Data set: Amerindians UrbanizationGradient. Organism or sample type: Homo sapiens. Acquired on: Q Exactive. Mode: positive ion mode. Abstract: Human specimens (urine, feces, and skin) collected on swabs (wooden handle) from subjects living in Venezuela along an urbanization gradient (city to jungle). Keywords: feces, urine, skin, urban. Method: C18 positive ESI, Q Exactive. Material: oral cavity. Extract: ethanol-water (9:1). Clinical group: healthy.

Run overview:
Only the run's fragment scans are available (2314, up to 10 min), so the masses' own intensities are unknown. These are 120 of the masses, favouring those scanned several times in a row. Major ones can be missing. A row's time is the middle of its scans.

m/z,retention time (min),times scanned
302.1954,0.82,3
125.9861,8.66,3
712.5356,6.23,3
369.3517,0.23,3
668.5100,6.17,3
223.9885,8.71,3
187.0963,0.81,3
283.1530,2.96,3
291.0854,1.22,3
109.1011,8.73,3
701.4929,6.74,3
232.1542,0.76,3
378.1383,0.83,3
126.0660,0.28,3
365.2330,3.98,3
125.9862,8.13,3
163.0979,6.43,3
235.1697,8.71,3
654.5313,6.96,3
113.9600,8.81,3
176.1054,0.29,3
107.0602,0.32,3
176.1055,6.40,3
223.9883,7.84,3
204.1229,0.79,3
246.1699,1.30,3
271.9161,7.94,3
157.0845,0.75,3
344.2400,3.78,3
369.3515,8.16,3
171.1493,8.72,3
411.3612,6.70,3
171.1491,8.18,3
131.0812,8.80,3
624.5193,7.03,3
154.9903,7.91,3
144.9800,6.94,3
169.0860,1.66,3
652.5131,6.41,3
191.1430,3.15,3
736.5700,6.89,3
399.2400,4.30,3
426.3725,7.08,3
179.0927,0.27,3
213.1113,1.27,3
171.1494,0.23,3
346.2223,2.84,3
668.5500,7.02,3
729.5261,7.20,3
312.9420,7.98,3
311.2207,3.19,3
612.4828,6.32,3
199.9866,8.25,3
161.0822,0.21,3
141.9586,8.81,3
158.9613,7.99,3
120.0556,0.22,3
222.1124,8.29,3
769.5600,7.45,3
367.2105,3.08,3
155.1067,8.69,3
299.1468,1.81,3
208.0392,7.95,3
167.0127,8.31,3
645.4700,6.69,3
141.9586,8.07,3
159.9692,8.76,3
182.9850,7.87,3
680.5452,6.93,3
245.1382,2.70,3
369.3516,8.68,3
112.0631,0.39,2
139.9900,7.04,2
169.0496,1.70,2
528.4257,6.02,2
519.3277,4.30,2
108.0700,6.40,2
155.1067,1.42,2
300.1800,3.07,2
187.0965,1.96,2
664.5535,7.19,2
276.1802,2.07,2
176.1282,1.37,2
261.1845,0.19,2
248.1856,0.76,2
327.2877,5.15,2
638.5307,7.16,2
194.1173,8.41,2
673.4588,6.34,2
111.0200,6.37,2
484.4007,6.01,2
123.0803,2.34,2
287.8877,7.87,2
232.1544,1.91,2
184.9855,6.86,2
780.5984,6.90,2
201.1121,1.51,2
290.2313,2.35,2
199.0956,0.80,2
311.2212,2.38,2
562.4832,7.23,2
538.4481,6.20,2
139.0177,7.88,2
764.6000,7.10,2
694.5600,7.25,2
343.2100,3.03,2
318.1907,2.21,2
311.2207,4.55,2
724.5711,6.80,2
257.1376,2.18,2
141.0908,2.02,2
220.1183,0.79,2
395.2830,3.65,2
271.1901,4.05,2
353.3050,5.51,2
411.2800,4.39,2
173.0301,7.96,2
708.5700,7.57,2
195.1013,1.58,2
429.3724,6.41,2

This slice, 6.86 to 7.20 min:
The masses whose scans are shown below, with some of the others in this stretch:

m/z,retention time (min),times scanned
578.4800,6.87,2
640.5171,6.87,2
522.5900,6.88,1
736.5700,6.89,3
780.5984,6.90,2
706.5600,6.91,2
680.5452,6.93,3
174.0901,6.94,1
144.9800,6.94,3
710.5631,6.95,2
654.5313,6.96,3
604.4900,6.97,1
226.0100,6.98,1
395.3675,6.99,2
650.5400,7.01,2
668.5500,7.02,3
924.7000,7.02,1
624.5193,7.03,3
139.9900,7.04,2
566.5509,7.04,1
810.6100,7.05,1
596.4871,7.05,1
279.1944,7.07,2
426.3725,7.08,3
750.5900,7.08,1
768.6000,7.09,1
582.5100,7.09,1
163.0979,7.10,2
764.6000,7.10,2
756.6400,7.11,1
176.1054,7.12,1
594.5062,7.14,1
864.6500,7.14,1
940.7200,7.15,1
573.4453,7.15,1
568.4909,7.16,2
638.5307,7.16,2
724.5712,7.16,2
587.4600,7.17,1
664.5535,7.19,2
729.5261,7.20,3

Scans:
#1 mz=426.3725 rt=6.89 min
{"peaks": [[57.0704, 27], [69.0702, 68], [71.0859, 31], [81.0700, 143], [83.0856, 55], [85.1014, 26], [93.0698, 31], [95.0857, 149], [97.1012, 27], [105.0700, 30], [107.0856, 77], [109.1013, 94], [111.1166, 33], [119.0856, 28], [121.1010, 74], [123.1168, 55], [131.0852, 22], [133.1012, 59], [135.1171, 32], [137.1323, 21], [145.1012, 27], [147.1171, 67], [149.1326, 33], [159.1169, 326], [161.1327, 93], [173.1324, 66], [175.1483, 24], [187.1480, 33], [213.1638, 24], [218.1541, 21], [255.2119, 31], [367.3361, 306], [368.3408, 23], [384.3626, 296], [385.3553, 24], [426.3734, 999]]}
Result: Ion formula probably C29H48NO+. Confidence 0.76. Likely class: Steroids and steroid derivatives.
Peaks:
- 426.3734: precursor
- 384.3626: C27H46N+ (loss of C2H2O)
- 367.3361: C27H43+ (loss of C2H5NO)
- 255.2119: C19H27+
- 218.1541: C14H20NO+
- 213.1638: C16H21+
- 187.1480: C14H19+
- 175.1483: C13H19+
- 173.1324: C13H17+
- 161.1327: C12H17+
- 159.1169: C12H15+
- 149.1326: C11H17+
- 147.1171: C11H15+
- 145.1012: C11H13+
- 137.1323: C10H17+
- 135.1171: C10H15+
- 131.0852: C10H11+
- 123.1168: C9H15+
- 119.0856: C9H11+
- 111.1166: C8H15+
- 109.1013: C8H13+
- 107.0856: C8H11+
- 105.0700: C8H9+
- 97.1012: C7H13+
- 95.0857: C7H11+
- 93.0698: C7H9+
- 85.1014: C6H13+
- 83.0856: C6H11+
- 81.0700: C6H9+
- 71.0859: C5H11+
- 69.0702: C5H9+
- 57.0704: C4H9+
Candidates, with the chance of each:
- CC(=O)NC1CCC2(C)C(=CC=C3C2CCC2(C)C3CCC2C(C)CCCC(C)C)C1 as [M+H]+ 0.07
- CC(=O)NC1CC2C3CCC(C(C)CCCC(C)C)C3(C)CCC2C2(C)CCC(O)CC12O as [M+H-2H2O]+ 0.04
- none of these 0.89

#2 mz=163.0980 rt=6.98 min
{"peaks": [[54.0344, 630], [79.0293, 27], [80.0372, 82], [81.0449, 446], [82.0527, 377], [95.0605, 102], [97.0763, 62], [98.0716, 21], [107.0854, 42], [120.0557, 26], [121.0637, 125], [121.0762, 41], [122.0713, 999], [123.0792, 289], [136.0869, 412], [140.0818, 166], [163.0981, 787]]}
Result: The ion is C8H11N4+. Confidence 1.00.
Peaks:
- 163.0981: precursor
- 136.0869: C7H10N3+ (loss of HCN)
- 122.0713: C6H8N3+ (loss of C2H3N)
- 121.0762: C7H9N2+ (loss of CH2N2)
- 121.0637: C6H7N3+•
- 97.0763: C5H9N2+ (loss of C3H2N2)
- 95.0605: C5H7N2+ (loss of C3H4N2)
- 81.0449: C4H5N2+ (loss of C4H6N2)
- 54.0344: C3H4N+

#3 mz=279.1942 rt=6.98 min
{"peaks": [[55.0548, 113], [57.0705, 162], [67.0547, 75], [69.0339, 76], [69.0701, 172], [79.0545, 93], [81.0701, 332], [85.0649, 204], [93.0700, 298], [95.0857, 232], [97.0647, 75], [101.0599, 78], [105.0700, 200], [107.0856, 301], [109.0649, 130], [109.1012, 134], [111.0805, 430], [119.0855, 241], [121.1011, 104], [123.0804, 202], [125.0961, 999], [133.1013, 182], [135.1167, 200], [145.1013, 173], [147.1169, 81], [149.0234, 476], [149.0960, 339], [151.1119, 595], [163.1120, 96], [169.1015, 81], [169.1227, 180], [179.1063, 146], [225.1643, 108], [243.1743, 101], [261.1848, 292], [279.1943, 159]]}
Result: The ion is C17H27O3+. Confidence 1.00.
Peaks:
- 279.1943: precursor
- 261.1848: C17H25O2+ (loss of H2O)
- 243.1743: C17H23O+ (loss of 2 H2O)
- 225.1643: C17H21+ (loss of 3 H2O)
- 179.1063: C11H15O2+
- 169.1227: C10H17O2+
- 163.1120: C11H15O+
- 147.1169: C11H15+
- 145.1013: C11H13+
- 135.1167: C10H15+
- 119.0855: C9H11+
- 111.0805: C7H11O+
- 109.1012: C8H13+
- 109.0649: C7H9O+
- 107.0856: C8H11+
- 105.0700: C8H9+
- 101.0599: C5H9O2+
- 97.0647: C6H9O+
- 95.0857: C7H11+
- 93.0700: C7H9+
- 85.0649: C5H9O+
- 81.0701: C6H9+
- 79.0545: C6H7+
- 69.0701: C5H9+
- 69.0339: C4H5O+
- 67.0547: C5H7+
- 57.0705: C4H9+
- 55.0548: C4H7+

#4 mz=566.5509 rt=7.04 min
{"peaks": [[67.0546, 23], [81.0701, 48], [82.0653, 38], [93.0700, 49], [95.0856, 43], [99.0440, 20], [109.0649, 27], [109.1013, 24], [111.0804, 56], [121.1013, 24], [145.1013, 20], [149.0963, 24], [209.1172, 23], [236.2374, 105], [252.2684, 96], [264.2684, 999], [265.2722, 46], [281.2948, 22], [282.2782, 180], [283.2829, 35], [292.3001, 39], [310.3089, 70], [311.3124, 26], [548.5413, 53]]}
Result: Level 3: Cer 18:1;O2/18:0 | C36H71NO3 | [M+H]+. Double-bond positions are not determined.
Peaks:
- 548.5413: C36H70NO2+ (loss of H2O)
- 310.3089: C20H40NO+
- 282.2782: C18H36NO+
- 264.2684: C18H34N+
- 252.2684: C17H34N+
- 236.2374: C16H30N+
- 111.0804: C7H11O+
- 95.0856: C7H11+
- 93.0700: C7H9+
- 81.0701: C6H9+

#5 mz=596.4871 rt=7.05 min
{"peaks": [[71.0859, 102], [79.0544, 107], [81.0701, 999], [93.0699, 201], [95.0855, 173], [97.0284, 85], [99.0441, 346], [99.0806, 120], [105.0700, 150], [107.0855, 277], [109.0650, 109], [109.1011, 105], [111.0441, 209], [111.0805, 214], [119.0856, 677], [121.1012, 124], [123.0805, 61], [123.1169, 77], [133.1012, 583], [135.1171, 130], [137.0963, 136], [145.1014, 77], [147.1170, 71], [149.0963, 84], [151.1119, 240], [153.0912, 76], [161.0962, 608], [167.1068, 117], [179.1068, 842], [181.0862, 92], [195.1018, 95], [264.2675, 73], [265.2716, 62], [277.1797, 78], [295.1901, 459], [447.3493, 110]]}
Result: Ion formula probably C35H66NO6+. This spectrum alone may not be enough to confirm it. Confidence 0.61.
Peaks:
- 295.1901: C17H27O4+
- 277.1797: C17H25O3+
- 264.2675: C18H34N+
- 195.1018: C11H15O3+
- 181.0862: C10H13O3+
- 179.1068: C11H15O2+
- 167.1068: C10H15O2+
- 161.0962: C11H13O+
- 147.1170: C11H15+
- 145.1014: C11H13+
- 137.0963: C9H13O+
- 135.1171: C10H15+
- 123.1169: C9H15+
- 119.0856: C9H11+
- 111.0805: C7H11O+
- 111.0441: C6H7O2+
- 109.1011: C8H13+
- 109.0650: C7H9O+
- 107.0855: C8H11+
- 105.0700: C8H9+
- 99.0806: C6H11O+
- 99.0441: C5H7O2+
- 97.0284: C5H5O2+
- 95.0855: C7H11+
- 93.0699: C7H9+
- 81.0701: C6H9+
- 79.0544: C6H7+
- 71.0859: C5H11+

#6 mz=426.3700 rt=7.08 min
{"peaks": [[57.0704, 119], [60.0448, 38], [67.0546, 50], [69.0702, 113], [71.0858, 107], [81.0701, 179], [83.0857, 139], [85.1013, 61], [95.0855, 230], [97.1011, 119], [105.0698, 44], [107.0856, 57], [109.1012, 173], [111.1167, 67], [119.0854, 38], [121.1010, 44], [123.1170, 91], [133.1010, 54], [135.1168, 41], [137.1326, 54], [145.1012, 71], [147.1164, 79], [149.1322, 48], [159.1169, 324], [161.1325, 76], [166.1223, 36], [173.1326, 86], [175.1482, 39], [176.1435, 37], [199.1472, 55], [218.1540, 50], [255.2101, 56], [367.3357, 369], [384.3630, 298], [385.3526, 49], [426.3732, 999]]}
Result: Ion formula probably C29H48NO+. Confidence 0.76. Likely class: Steroids and steroid derivatives.
Peaks:
- 426.3732: precursor
- 384.3630: C27H46N+ (loss of C2H2O)
- 367.3357: C27H43+ (loss of C2H5NO)
- 255.2101: C19H27+
- 218.1540: C14H20NO+
- 199.1472: C15H19+
- 176.1435: C12H18N+
- 175.1482: C13H19+
- 173.1326: C13H17+
- 166.1223: C10H16NO+
- 161.1325: C12H17+
- 159.1169: C12H15+
- 149.1322: C11H17+
- 147.1164: C11H15+
- 145.1012: C11H13+
- 137.1326: C10H17+
- 135.1168: C10H15+
- 123.1170: C9H15+
- 119.0854: C9H11+
- 111.1167: C8H15+
- 109.1012: C8H13+
- 107.0856: C8H11+
- 105.0698: C8H9+
- 97.1011: C7H13+
- 95.0855: C7H11+
- 85.1013: C6H13+
- 83.0857: C6H11+
- 81.0701: C6H9+
- 71.0858: C5H11+
- 69.0702: C5H9+
- 67.0546: C5H7+
- 60.0448: C2H6NO+
- 57.0704: C4H9+
Candidates, with the chance of each:
- CC(=O)NC1CCC2(C)C(=CC=C3C2CCC2(C)C3CCC2C(C)CCCC(C)C)C1 as [M+H]+ 0.07
- CC(=O)NC1CC2C3CCC(C(C)CCCC(C)C)C3(C)CCC2C2(C)CCC(O)CC12O as [M+H-2H2O]+ 0.04
- none of these 0.89

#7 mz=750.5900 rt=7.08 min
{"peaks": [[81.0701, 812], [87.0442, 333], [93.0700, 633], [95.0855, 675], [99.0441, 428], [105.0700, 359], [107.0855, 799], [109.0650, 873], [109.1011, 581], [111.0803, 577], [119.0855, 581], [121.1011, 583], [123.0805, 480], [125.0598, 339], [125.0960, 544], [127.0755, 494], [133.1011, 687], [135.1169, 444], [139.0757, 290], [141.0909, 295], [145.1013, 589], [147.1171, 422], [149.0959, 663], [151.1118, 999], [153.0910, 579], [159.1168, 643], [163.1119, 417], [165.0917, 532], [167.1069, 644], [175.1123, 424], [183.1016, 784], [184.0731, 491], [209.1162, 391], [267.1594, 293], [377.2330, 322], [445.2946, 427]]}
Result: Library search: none. Candidate ion formulas, none certain: C44H80NO8+, score 0.21. By mass alone: 165.0917 C10H13O2+, 163.1119 C11H15O+, 159.1168 C12H15+, 147.1171 C11H15+, 145.1013 C11H13+, 135.1169 C10H15+, 127.0755 C7H11O2+, 125.0598 C7H9O2+, 119.0855 C9H11+, 109.1011 C8H13+, 109.0650 C7H9O+, 107.0855 C8H11+, 105.0700 C8H9+, 95.0855 C7H11+, 93.0700 C7H9+, 87.0442 C4H7O2+, 81.0701 C6H9+.

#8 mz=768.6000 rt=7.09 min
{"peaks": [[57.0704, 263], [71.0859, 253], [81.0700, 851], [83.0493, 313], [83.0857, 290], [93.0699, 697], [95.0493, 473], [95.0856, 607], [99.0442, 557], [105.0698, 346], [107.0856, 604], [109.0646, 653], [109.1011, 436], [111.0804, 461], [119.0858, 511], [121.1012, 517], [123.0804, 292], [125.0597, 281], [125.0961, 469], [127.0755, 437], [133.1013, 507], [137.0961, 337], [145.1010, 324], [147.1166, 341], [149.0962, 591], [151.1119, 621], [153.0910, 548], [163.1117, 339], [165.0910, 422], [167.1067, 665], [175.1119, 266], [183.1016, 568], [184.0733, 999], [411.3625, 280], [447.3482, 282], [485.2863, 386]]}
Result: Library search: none. No confident formula. By mass alone: 147.1166 C11H15+, 145.1010 C11H13+, 127.0755 C7H11O2+, 119.0858 C9H11+, 109.1011 C8H13+, 107.0856 C8H11+, 105.0698 C8H9+, 99.0442 C5H7O2+, 95.0856 C7H11+, 95.0493 C6H7O+, 93.0699 C7H9+, 83.0857 C6H11+, 83.0493 C5H7O+, 81.0700 C6H9+, 71.0859 C5H11+, 57.0704 C4H9+.

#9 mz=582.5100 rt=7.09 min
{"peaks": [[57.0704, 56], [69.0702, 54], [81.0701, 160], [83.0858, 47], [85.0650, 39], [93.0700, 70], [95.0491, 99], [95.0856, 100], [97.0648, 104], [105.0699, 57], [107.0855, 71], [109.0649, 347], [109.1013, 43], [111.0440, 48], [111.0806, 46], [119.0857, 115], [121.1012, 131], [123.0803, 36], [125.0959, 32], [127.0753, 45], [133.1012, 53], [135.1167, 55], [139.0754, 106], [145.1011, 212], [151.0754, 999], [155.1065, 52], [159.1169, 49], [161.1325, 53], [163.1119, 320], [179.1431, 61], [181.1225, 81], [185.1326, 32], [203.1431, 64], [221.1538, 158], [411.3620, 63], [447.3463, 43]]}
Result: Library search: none. Candidate ion formulas, none certain: C35H68NO5+, score 0.82. Top candidate: [M+NH4]+ of C35H64O5. If C35H68NO5+: fragment formulas: 221.1538 C14H21O2+, 203.1431 C14H19O+, 181.1225 C11H17O2+, 179.1431 C12H19O+, 163.1119 C11H15O+, 161.1325 C12H17+, 159.1169 C12H15+, 155.1065 C9H15O2+, 151.0754 C9H11O2+, 145.1011 C11H13+, 139.0754 C8H11O2+, 135.1167 C10H15+, 127.0753 C7H11O2+, 119.0857 C9H11+, 111.0806 C7H11O+, 111.0440 C6H7O2+, 109.1013 C8H13+, 109.0649 C7H9O+, 107.0855 C8H11+, 105.0699 C8H9+, 97.0648 C6H9O+, 95.0856 C7H11+, 95.0491 C6H7O+, 93.0700 C7H9+, 83.0858 C6H11+, 81.0701 C6H9+, 69.0702 C5H9+, 57.0704 C4H9+.

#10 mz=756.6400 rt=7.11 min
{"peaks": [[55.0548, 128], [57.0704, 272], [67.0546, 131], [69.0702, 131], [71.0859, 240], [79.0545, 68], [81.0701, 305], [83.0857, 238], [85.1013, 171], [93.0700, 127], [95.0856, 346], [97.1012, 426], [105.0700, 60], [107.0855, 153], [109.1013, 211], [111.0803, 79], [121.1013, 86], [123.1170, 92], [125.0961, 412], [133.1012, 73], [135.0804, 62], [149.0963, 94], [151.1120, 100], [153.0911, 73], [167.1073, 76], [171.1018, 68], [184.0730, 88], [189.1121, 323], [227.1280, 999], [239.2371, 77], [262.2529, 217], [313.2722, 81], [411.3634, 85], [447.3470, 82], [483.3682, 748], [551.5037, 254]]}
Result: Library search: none. No confident formula. By mass alone: 171.1018 C9H15O3+, 123.1170 C9H15+, 109.1013 C8H13+, 107.0855 C8H11+, 105.0700 C8H9+, 97.1012 C7H13+, 95.0856 C7H11+, 93.0700 C7H9+, 85.1013 C6H13+, 83.0857 C6H11+, 81.0701 C6H9+, 79.0545 C6H7+, 71.0859 C5H11+, 69.0702 C5H9+, 67.0546 C5H7+, 57.0704 C4H9+, 55.0548 C4H7+.

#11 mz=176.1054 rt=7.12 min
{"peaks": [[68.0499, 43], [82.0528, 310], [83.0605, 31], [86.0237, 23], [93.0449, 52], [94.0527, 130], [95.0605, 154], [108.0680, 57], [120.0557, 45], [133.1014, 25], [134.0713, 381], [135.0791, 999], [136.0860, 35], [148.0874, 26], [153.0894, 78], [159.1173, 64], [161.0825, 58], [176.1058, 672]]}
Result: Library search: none. No confident formula. By mass alone: 134.0713 C7H8N3+.

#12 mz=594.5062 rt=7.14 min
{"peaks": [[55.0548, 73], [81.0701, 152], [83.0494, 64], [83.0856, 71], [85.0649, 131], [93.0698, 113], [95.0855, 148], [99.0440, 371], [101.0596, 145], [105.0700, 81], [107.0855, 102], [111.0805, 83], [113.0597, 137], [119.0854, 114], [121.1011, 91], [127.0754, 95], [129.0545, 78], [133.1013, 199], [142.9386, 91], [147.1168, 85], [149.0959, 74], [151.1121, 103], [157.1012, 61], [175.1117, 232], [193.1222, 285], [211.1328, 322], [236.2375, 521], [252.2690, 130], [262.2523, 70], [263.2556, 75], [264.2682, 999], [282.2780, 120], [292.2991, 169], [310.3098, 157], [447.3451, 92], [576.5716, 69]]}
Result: Ion formula probably C36H68NO5+. A better scan would help confirm this. Confidence 0.63.
Peaks:
- 310.3098: C20H40NO+
- 292.2991: C20H38N+
- 282.2780: C18H36NO+
- 264.2682: C18H34N+
- 262.2523: C18H32N+
- 252.2690: C17H34N+
- 236.2375: C16H30N+
- 211.1328: C12H19O3+
- 193.1222: C12H17O2+
- 175.1117: C12H15O+
- 157.1012: C12H13+
- 147.1168: C11H15+
- 129.0545: C6H9O3+
- 127.0754: C7H11O2+
- 119.0854: C9H11+
- 113.0597: C6H9O2+
- 111.0805: C7H11O+
- 107.0855: C8H11+
- 105.0700: C8H9+
- 101.0596: C5H9O2+
- 99.0440: C5H7O2+
- 95.0855: C7H11+
- 93.0698: C7H9+
- 85.0649: C5H9O+
- 83.0856: C6H11+
- 83.0494: C5H7O+
- 81.0701: C6H9+
- 55.0548: C4H7+

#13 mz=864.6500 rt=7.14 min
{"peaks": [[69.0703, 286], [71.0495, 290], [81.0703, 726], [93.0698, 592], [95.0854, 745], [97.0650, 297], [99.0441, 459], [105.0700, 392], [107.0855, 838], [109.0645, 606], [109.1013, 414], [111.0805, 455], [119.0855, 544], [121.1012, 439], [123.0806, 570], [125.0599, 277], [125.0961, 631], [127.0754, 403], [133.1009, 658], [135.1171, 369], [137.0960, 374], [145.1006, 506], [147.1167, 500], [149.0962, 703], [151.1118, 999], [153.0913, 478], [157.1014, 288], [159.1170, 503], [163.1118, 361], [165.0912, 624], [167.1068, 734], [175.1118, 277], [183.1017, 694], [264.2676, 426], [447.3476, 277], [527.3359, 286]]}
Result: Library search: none. No confident formula. By mass alone: 159.1170 C12H15+, 157.1014 C12H13+, 147.1167 C11H15+, 145.1006 C11H13+, 135.1171 C10H15+, 127.0754 C7H11O2+, 125.0599 C7H9O2+, 119.0855 C9H11+, 111.0805 C7H11O+, 109.1013 C8H13+, 107.0855 C8H11+, 105.0700 C8H9+, 97.0650 C6H9O+, 95.0854 C7H11+, 93.0698 C7H9+, 81.0703 C6H9+, 71.0495 C4H7O+, 69.0703 C5H9+.

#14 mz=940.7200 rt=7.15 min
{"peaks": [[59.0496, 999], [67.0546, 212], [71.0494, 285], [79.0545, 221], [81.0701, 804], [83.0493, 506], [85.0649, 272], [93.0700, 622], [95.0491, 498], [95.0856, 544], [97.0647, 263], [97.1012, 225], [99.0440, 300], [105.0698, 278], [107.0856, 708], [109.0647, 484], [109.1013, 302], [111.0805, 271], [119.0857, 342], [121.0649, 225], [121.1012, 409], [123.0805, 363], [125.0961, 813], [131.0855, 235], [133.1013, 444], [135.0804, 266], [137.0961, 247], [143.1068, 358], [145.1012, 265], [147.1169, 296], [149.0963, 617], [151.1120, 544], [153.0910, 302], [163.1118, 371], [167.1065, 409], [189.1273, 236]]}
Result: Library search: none. No confident formula. By mass alone: 147.1169 C11H15+, 145.1012 C11H13+, 143.1068 C8H15O2+, 131.0855 C10H11+, 121.0649 C8H9O+, 119.0857 C9H11+, 109.1013 C8H13+, 107.0856 C8H11+, 105.0698 C8H9+, 97.1012 C7H13+, 95.0856 C7H11+, 93.0700 C7H9+, 85.0649 C5H9O+, 83.0493 C5H7O+, 81.0701 C6H9+, 79.0545 C6H7+, 71.0494 C4H7O+, 67.0546 C5H7+, 59.0496 C3H7O+.

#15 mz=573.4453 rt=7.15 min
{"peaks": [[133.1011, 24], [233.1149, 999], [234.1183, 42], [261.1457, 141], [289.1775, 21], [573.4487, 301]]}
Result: Ion formula probably C34H62NaO5+. Another ion of the same compound would help confirm this. Confidence 0.64.
Peaks:
- 573.4487: precursor
- 261.1457: C14H22NaO3+
- 233.1149: C12H18NaO3+

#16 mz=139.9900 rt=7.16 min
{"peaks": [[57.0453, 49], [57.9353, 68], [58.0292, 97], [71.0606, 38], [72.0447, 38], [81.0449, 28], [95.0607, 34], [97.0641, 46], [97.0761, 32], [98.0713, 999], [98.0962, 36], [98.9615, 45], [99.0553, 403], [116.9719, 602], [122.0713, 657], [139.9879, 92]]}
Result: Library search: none. No confident formula.

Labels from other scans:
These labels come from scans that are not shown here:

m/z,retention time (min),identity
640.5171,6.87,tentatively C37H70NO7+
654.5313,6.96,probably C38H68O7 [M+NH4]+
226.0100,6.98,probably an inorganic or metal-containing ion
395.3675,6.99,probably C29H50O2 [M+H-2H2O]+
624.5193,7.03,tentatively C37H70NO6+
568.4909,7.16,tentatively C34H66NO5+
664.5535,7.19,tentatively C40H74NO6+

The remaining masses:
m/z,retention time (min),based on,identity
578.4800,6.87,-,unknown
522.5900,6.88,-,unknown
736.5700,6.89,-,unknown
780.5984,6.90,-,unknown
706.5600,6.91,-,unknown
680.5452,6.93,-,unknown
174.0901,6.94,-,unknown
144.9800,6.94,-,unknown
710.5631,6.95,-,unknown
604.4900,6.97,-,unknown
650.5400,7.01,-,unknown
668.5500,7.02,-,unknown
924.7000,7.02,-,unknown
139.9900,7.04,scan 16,unknown
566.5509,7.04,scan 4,"Cer 18:1;O2/18:0, C36H71NO3 [M+H]+"
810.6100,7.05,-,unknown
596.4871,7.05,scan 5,tentatively C35H66NO6+
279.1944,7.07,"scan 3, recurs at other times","C17H27O3+ (perhaps background, or a peak's tail)"
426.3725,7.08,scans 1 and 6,tentatively C29H48NO+
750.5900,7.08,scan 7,unknown
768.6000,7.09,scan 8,unknown
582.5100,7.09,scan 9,unknown
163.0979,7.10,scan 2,C8H11N4+
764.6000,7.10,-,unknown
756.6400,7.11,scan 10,unknown
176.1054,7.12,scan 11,unknown
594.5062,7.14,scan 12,tentatively C36H68NO5+
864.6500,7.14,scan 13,unknown
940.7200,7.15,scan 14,unknown
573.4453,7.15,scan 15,tentatively C34H62NaO5+
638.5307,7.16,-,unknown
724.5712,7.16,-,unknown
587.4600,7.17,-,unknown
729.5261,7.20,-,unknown